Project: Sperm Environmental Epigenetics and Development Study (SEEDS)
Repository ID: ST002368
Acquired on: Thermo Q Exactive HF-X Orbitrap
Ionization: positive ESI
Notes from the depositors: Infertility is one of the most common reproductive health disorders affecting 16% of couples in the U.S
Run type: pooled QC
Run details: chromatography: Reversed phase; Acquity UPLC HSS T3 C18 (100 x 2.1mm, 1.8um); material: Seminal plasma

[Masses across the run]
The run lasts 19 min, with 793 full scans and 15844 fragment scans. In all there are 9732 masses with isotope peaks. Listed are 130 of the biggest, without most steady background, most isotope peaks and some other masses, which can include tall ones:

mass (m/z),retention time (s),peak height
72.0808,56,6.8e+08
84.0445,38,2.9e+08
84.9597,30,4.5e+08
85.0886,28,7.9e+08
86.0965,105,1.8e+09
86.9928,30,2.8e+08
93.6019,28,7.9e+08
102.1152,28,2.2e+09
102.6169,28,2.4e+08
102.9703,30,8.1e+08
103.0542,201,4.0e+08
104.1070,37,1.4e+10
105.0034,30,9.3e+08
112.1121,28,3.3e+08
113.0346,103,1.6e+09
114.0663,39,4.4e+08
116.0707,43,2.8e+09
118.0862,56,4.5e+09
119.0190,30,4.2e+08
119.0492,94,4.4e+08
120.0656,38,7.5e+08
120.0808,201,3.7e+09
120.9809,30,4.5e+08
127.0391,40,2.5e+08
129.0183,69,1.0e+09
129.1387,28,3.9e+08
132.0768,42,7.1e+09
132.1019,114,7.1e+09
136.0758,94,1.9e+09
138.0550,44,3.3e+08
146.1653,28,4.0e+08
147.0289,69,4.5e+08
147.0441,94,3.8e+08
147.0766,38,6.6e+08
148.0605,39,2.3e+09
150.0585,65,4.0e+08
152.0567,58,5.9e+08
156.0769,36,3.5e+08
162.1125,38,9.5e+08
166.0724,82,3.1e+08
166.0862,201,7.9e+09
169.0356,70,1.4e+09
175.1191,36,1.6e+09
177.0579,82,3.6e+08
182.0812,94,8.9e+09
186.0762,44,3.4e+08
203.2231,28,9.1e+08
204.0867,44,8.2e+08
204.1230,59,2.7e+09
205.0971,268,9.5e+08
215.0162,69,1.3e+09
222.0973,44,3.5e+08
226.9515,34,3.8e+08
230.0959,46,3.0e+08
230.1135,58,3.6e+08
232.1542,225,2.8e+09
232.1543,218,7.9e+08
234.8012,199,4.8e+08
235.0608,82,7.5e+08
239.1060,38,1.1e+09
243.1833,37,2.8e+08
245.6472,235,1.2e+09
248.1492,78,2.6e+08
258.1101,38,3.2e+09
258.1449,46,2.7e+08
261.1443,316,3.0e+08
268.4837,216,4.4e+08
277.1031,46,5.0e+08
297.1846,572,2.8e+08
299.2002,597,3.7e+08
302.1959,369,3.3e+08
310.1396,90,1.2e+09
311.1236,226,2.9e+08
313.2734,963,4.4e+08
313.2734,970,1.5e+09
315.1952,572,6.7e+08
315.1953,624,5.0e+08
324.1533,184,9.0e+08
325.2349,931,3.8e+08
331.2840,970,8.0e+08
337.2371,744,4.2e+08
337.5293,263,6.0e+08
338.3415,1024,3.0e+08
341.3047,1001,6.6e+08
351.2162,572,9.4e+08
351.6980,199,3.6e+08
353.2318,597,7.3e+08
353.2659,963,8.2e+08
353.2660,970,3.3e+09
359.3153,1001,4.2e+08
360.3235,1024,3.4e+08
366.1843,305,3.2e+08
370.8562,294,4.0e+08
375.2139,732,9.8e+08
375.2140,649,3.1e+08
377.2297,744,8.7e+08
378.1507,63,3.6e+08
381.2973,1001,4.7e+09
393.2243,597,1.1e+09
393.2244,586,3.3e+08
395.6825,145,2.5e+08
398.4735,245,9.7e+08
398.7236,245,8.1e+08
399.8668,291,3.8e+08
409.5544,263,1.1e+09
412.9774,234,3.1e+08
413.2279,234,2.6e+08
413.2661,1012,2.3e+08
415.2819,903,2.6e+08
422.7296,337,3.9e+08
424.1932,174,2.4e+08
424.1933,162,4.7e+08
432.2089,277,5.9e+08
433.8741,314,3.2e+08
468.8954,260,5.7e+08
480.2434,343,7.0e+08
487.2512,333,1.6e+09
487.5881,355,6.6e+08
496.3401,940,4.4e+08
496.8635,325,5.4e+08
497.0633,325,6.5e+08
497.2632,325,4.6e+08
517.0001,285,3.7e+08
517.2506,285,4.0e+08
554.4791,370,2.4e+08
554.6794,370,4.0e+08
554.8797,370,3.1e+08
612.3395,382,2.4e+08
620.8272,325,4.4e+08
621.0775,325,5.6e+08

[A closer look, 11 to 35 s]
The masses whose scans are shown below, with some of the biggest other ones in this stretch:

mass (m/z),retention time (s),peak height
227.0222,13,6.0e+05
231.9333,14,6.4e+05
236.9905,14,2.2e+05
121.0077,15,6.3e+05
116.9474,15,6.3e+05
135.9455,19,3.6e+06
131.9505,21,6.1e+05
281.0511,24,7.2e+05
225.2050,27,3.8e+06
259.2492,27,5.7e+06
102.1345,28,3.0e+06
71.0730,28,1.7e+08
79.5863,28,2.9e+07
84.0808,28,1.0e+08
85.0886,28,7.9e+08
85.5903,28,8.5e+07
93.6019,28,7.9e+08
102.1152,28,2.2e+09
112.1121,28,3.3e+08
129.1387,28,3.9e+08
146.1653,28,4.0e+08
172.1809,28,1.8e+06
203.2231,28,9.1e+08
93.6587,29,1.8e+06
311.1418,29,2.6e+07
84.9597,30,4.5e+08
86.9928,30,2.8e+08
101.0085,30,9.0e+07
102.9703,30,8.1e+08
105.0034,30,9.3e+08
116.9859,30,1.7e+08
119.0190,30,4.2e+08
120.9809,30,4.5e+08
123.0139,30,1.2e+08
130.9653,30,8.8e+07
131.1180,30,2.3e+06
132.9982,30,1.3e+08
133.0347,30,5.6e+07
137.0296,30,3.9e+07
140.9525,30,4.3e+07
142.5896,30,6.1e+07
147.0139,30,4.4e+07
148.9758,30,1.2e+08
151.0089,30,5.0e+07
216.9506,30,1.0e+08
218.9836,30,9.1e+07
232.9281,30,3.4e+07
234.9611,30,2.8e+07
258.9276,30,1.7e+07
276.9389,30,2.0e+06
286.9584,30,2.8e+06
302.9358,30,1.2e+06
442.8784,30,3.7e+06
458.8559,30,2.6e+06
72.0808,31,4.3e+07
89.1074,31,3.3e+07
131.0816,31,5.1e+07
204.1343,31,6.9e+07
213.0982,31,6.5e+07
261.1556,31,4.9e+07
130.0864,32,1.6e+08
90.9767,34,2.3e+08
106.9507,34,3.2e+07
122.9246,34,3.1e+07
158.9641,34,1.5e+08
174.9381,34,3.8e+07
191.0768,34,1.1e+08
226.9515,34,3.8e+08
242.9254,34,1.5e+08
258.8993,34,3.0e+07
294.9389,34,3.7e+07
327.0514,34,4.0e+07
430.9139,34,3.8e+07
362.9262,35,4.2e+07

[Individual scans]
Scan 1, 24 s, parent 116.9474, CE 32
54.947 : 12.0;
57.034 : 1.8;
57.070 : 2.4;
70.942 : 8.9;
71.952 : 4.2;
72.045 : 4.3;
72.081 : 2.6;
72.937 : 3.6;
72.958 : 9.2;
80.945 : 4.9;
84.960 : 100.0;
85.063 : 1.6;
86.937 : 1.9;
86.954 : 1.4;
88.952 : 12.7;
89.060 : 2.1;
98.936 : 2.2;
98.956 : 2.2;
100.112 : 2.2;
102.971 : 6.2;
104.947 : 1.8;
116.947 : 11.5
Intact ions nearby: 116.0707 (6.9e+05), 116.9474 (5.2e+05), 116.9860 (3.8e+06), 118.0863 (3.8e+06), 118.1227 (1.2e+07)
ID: Likely inorganic or metal-containing ion. The spectrum may be mixed.

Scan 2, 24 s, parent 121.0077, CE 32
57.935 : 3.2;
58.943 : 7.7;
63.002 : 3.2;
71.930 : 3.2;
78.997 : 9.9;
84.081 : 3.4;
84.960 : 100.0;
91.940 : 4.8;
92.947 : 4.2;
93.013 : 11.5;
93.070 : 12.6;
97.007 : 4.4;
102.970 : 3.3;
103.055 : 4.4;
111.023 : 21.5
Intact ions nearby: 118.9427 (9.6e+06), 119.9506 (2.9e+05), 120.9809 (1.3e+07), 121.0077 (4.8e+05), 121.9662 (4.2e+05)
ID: Likely calcium adduct ion: CaC4H5N2+. A better scan would help confirm this. The spectrum may be mixed.

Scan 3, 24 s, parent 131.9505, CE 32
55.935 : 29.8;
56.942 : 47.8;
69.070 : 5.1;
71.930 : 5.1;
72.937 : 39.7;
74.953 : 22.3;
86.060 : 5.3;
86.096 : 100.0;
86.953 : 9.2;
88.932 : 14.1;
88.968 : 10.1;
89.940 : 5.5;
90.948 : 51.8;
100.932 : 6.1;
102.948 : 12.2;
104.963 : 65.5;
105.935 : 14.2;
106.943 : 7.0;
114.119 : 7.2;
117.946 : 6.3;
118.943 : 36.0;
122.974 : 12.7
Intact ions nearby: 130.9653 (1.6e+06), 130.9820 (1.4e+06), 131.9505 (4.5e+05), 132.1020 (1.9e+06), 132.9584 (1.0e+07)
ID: Likely inorganic or metal-containing ion. The spectrum may be mixed.

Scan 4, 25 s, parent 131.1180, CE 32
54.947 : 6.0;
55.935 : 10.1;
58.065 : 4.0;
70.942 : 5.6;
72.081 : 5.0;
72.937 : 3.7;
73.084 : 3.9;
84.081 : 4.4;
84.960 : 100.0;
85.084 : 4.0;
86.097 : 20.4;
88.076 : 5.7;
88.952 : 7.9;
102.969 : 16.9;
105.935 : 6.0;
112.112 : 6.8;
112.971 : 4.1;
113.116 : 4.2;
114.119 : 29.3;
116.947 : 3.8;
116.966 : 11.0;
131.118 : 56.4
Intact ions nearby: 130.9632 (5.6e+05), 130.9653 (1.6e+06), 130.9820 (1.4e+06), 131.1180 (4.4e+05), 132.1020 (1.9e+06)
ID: Likely inorganic or metal-containing ion. A better scan would help confirm this. The spectrum may be mixed.

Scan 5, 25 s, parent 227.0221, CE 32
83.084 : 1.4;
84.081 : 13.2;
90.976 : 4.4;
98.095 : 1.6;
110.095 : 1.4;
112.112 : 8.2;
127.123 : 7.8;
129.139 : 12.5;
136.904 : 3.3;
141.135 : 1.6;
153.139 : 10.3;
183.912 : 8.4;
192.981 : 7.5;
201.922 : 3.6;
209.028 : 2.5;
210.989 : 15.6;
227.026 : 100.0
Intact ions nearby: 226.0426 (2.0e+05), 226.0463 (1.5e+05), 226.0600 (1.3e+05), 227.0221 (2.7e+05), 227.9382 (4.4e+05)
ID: Likely inorganic or metal-containing ion. A better scan would help confirm this.

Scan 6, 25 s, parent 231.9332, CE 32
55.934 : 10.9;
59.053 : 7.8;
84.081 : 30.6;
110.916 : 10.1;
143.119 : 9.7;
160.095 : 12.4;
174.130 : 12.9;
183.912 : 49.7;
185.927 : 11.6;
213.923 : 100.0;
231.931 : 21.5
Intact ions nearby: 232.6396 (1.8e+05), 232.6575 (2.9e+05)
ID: Likely inorganic or metal-containing ion. A better scan would help confirm this.

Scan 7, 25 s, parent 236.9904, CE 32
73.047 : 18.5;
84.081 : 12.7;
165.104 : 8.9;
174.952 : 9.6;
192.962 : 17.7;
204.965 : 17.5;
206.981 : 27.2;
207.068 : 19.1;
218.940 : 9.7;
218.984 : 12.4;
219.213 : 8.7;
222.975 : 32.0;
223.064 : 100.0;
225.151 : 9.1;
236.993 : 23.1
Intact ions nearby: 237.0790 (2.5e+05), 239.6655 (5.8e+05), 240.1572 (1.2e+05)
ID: Likely siloxane background ion.

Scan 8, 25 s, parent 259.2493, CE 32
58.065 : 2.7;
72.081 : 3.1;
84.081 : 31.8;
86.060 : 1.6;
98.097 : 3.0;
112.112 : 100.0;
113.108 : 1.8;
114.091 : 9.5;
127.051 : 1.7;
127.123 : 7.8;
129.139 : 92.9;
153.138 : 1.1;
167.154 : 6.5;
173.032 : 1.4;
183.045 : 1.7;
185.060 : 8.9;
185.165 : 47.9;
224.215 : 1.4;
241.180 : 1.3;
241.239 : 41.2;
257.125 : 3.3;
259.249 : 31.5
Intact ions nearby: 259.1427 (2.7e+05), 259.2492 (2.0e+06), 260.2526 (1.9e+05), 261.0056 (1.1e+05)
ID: Ion C13H31N4O+, likely [M+H]+ of C13H30N4O; structure open.
Peak formulas, by exact mass:
- m/z 84.081 C5H10N+
- m/z 112.112 C7H14N+
- m/z 114.091 C6H12NO+
- m/z 127.123 C7H15N2+
- m/z 129.139 C7H17N2+
- m/z 167.154 C10H19N2+
- m/z 185.165 C10H21N2O+ (loss of C3H10N2)
- m/z 241.239 C13H29N4+ (loss of H2O)
- m/z 259.249 C13H31N4O+ (precursor)
Chance of each structure for C13H30N4O [M+H]+:
- CC(=O)CNCCCNCCCCNCCCN, p=44%
- N-[3-[4-(3-aminopropylamino)butylamino]propyl]propanamide, CCC(=O)NCCCNCCCCNCCCN (in silico), p=4%
- other, p=52%

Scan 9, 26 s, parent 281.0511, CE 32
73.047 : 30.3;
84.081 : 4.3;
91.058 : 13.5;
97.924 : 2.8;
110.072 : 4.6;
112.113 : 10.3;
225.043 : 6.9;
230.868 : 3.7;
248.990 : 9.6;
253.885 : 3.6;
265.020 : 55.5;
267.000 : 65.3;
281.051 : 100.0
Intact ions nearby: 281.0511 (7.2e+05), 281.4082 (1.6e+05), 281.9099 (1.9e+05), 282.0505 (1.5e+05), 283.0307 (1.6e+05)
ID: Likely siloxane background ion.

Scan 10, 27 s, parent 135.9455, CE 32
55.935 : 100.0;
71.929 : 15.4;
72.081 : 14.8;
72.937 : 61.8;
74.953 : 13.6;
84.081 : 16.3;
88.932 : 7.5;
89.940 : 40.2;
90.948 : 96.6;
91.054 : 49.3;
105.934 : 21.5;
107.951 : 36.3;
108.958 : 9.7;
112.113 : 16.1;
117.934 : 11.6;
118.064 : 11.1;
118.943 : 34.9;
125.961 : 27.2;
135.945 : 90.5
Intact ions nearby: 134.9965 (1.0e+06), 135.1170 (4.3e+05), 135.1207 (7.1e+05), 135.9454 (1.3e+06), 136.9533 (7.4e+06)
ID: Likely inorganic or metal-containing ion.

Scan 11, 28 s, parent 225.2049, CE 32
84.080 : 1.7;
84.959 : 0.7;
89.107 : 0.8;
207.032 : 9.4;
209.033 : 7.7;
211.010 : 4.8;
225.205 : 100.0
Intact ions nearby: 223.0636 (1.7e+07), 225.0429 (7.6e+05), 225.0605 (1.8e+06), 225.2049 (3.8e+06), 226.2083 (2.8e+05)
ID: The ion is C10H26N4Na+. Another ion of the same compound would help confirm this.

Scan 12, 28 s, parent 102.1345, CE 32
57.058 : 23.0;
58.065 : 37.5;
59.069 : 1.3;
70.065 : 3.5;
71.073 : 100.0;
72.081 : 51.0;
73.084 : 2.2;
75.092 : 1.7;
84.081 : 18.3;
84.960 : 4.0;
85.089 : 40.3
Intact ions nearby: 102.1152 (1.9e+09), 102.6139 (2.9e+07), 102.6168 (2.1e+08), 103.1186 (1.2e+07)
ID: No confident match or formula. The spectrum may be mixed.

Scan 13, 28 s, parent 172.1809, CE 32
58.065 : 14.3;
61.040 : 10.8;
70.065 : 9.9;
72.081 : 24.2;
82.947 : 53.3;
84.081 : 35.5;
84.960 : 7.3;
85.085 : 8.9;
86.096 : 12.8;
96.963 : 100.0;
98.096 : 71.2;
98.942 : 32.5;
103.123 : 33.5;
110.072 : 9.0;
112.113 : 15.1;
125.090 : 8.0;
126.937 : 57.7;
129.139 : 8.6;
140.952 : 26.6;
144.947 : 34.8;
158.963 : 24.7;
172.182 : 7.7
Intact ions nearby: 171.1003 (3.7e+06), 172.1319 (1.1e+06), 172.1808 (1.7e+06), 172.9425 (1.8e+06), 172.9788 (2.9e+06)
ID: Ion C9H22N3+, likely [M+H]+ of C9H21N3; structure open. Much of the strong signal is not assigned to this ion.

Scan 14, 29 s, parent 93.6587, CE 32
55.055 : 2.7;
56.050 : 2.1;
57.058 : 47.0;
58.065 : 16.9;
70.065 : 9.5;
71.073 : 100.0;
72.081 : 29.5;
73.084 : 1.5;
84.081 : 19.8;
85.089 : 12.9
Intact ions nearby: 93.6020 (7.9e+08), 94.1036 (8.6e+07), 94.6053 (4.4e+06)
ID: Not annotated. The spectrum may be mixed.

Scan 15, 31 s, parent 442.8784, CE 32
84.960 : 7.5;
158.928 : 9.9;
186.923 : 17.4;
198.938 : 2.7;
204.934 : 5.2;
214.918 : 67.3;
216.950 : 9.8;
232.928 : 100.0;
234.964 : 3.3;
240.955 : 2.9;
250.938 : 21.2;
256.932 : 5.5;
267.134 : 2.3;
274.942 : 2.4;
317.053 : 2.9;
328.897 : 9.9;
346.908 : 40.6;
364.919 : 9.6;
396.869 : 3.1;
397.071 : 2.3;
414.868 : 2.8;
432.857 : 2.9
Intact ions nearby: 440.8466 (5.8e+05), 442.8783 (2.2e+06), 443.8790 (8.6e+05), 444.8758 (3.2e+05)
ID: Likely inorganic or metal-containing ion.

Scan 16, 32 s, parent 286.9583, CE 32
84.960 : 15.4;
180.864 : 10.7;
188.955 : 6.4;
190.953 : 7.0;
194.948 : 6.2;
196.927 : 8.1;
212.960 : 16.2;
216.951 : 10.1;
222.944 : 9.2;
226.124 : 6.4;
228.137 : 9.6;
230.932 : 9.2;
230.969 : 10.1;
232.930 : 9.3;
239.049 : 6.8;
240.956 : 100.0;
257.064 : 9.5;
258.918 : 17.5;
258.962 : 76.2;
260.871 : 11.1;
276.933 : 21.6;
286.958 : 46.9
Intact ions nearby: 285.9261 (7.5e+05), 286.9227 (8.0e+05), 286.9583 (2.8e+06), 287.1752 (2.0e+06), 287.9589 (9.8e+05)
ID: Likely inorganic or metal-containing ion.

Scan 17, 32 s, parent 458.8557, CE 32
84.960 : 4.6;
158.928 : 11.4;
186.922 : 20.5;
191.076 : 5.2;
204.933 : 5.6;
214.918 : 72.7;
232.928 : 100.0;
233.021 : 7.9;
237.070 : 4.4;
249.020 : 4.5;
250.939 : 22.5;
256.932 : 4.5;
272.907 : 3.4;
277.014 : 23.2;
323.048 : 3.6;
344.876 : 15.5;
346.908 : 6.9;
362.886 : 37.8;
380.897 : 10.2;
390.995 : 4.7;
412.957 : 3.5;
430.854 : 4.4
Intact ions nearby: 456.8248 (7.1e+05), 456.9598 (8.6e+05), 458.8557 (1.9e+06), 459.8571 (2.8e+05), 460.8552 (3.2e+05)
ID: Likely inorganic or metal-containing ion.

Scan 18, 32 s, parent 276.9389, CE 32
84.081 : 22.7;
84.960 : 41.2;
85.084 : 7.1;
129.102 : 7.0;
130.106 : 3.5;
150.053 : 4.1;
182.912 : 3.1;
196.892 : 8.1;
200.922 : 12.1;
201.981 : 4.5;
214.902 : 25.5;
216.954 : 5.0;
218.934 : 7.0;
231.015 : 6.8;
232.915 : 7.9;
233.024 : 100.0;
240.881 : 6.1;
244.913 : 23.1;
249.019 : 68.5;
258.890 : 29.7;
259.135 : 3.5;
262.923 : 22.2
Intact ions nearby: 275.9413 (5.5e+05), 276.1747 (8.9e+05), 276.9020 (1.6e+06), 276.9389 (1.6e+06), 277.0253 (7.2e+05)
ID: No confident match or formula. The spectrum may be mixed.

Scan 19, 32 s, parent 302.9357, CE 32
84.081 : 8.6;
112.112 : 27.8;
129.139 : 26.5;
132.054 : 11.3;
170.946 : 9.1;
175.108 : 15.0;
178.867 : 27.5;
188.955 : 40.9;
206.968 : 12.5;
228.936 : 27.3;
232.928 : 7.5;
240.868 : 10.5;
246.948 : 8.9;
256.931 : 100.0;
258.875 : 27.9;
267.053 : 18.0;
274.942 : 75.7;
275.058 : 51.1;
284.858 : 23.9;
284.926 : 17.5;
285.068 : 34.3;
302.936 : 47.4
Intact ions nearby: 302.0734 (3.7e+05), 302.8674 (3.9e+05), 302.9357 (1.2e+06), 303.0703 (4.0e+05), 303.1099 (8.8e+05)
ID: Losses from the precursor: CH2O2 to 256.931. By mass alone: 84.081 C5H10N+. The spectrum may be mixed.

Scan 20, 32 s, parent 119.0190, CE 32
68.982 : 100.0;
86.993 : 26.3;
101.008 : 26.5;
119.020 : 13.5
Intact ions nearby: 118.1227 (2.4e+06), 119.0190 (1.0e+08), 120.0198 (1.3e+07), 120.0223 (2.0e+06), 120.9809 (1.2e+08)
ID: Likely magnesium adduct ion: MgC2H7O4+.

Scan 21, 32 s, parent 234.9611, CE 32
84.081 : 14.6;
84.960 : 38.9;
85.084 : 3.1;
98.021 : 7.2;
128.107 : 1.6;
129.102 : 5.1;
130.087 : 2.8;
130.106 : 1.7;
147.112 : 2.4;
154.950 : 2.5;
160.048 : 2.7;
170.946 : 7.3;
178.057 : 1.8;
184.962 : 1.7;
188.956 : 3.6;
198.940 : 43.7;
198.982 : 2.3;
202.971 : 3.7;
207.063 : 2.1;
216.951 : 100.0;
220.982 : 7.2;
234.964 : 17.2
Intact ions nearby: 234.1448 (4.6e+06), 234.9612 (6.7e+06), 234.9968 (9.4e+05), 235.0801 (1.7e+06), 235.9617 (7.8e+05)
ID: Likely inorganic or metal-containing ion.

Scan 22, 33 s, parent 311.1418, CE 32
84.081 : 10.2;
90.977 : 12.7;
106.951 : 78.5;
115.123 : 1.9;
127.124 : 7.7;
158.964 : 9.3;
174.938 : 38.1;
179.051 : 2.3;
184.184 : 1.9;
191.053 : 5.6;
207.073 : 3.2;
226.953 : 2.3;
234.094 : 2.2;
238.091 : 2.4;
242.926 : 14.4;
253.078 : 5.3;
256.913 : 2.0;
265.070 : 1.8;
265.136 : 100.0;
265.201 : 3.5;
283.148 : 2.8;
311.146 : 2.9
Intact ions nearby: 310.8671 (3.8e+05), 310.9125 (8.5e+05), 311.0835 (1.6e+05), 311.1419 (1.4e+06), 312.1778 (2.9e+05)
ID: Losses from the precursor: CH2O2 to 265.136. By mass alone: 84.081 C5H10N+.

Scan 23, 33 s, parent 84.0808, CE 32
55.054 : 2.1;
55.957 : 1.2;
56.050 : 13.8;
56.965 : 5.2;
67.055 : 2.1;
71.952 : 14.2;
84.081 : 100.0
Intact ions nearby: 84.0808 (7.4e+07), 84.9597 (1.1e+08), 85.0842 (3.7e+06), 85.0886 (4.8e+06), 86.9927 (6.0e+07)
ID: The ion is C5H10N+. A better scan would help confirm this.

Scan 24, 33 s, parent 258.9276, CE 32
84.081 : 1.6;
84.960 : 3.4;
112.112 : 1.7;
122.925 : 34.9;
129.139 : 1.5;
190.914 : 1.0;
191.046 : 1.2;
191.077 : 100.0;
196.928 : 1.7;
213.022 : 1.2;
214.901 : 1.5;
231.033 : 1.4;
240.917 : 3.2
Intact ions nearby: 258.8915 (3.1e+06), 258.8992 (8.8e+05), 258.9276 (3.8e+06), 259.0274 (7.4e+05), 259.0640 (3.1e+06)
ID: Tentative composition C4H9Cl3O4P+. What was isolated is the M+2 isotope of that ion. The spectrum may be mixed.

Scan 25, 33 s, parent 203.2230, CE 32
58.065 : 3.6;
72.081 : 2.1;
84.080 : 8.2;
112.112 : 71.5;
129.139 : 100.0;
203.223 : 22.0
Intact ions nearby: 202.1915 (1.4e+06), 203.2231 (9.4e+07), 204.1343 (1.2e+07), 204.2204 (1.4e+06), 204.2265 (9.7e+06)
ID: Ion C10H27N4+, likely [M+H]+ of C10H26N4; structure open. Likely class: Organonitrogen compounds.
Peak formulas, by exact mass:
- m/z 84.080 C5H10N+
- m/z 129.139 C7H17N2+ (loss of C3H10N2)
- m/z 203.223 C10H27N4+ (precursor)

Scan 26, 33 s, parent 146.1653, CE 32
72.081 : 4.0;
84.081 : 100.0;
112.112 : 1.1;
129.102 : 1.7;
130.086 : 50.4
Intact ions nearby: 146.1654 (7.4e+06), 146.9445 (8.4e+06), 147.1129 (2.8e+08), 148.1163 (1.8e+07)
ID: The ion is C7H20N3+. Another ion of the same compound would help confirm this. Much of the strong signal is not assigned to this ion.

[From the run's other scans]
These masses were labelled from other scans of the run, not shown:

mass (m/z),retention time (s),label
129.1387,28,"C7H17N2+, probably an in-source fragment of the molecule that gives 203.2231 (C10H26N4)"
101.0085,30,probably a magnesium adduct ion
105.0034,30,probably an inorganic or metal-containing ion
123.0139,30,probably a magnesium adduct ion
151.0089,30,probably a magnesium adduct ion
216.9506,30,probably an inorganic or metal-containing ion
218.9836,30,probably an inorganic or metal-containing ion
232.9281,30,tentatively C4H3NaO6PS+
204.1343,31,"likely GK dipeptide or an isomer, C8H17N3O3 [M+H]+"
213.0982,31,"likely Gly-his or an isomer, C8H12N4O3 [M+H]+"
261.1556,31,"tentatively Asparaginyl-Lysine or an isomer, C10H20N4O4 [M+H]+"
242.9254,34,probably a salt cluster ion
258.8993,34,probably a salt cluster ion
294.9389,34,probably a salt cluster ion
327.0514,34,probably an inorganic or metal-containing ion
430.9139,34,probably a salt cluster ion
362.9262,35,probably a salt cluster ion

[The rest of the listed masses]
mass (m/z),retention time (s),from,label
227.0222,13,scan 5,probably an inorganic or metal-containing ion
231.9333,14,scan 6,probably an inorganic or metal-containing ion
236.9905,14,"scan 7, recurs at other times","probably a siloxane background ion (perhaps background, or a peak's tail)"
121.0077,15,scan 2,probably a calcium adduct ion
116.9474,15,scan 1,probably an inorganic or metal-containing ion
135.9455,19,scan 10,probably an inorganic or metal-containing ion
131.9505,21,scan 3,probably an inorganic or metal-containing ion
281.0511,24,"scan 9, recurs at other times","probably a siloxane background ion (perhaps background, or a peak's tail)"
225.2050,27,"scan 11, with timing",probably [M+Na]+ of the molecule that gives 203.2231 (C10H26N4)
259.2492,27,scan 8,probably C13H30N4O [M+H]+
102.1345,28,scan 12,unknown
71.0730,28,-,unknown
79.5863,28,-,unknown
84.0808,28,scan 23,probably C5H10N+
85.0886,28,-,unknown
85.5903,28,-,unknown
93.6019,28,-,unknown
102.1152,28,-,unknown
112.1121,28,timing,probably [M+H-NH3]+ of the molecule that gives 146.1653 (C7H16N2)
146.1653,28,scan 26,"probably C7H20N3+ (the spectrum may be mixed), which with 112.1121 fits [M+NH4]+ of C7H16N2"
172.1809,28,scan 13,probably C9H21N3 [M+H]+ (the spectrum may be mixed)
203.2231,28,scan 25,probably C10H26N4 [M+H]+
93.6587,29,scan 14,unknown
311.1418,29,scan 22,unknown
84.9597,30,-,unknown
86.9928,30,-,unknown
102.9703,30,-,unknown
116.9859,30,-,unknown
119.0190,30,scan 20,probably a magnesium adduct ion
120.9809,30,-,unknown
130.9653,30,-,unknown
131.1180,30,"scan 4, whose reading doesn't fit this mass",unknown
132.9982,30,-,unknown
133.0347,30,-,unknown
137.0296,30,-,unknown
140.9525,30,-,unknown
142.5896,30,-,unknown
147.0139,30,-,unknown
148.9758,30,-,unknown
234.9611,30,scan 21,probably an inorganic or metal-containing ion
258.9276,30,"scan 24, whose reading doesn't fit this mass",unknown
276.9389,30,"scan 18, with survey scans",probably an isotope peak of 274.9405
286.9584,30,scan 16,probably an inorganic or metal-containing ion
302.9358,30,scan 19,unknown
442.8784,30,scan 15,probably an inorganic or metal-containing ion
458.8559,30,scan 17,probably an inorganic or metal-containing ion
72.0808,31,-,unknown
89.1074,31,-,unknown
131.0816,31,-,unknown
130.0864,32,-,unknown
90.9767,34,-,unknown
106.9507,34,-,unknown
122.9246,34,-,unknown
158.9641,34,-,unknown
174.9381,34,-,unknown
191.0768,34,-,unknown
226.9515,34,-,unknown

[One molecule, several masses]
- At 28 s, 3 masses probably come from one molecule, C10H26N4: 203.2231 [M+H]+, 225.2050 [M+Na]+ and 129.1387 fragment.
- At 28 s, 2 masses probably come from one molecule, C7H16N2: 146.1653 [M+NH4]+ and 112.1121 [M+H-NH3]+.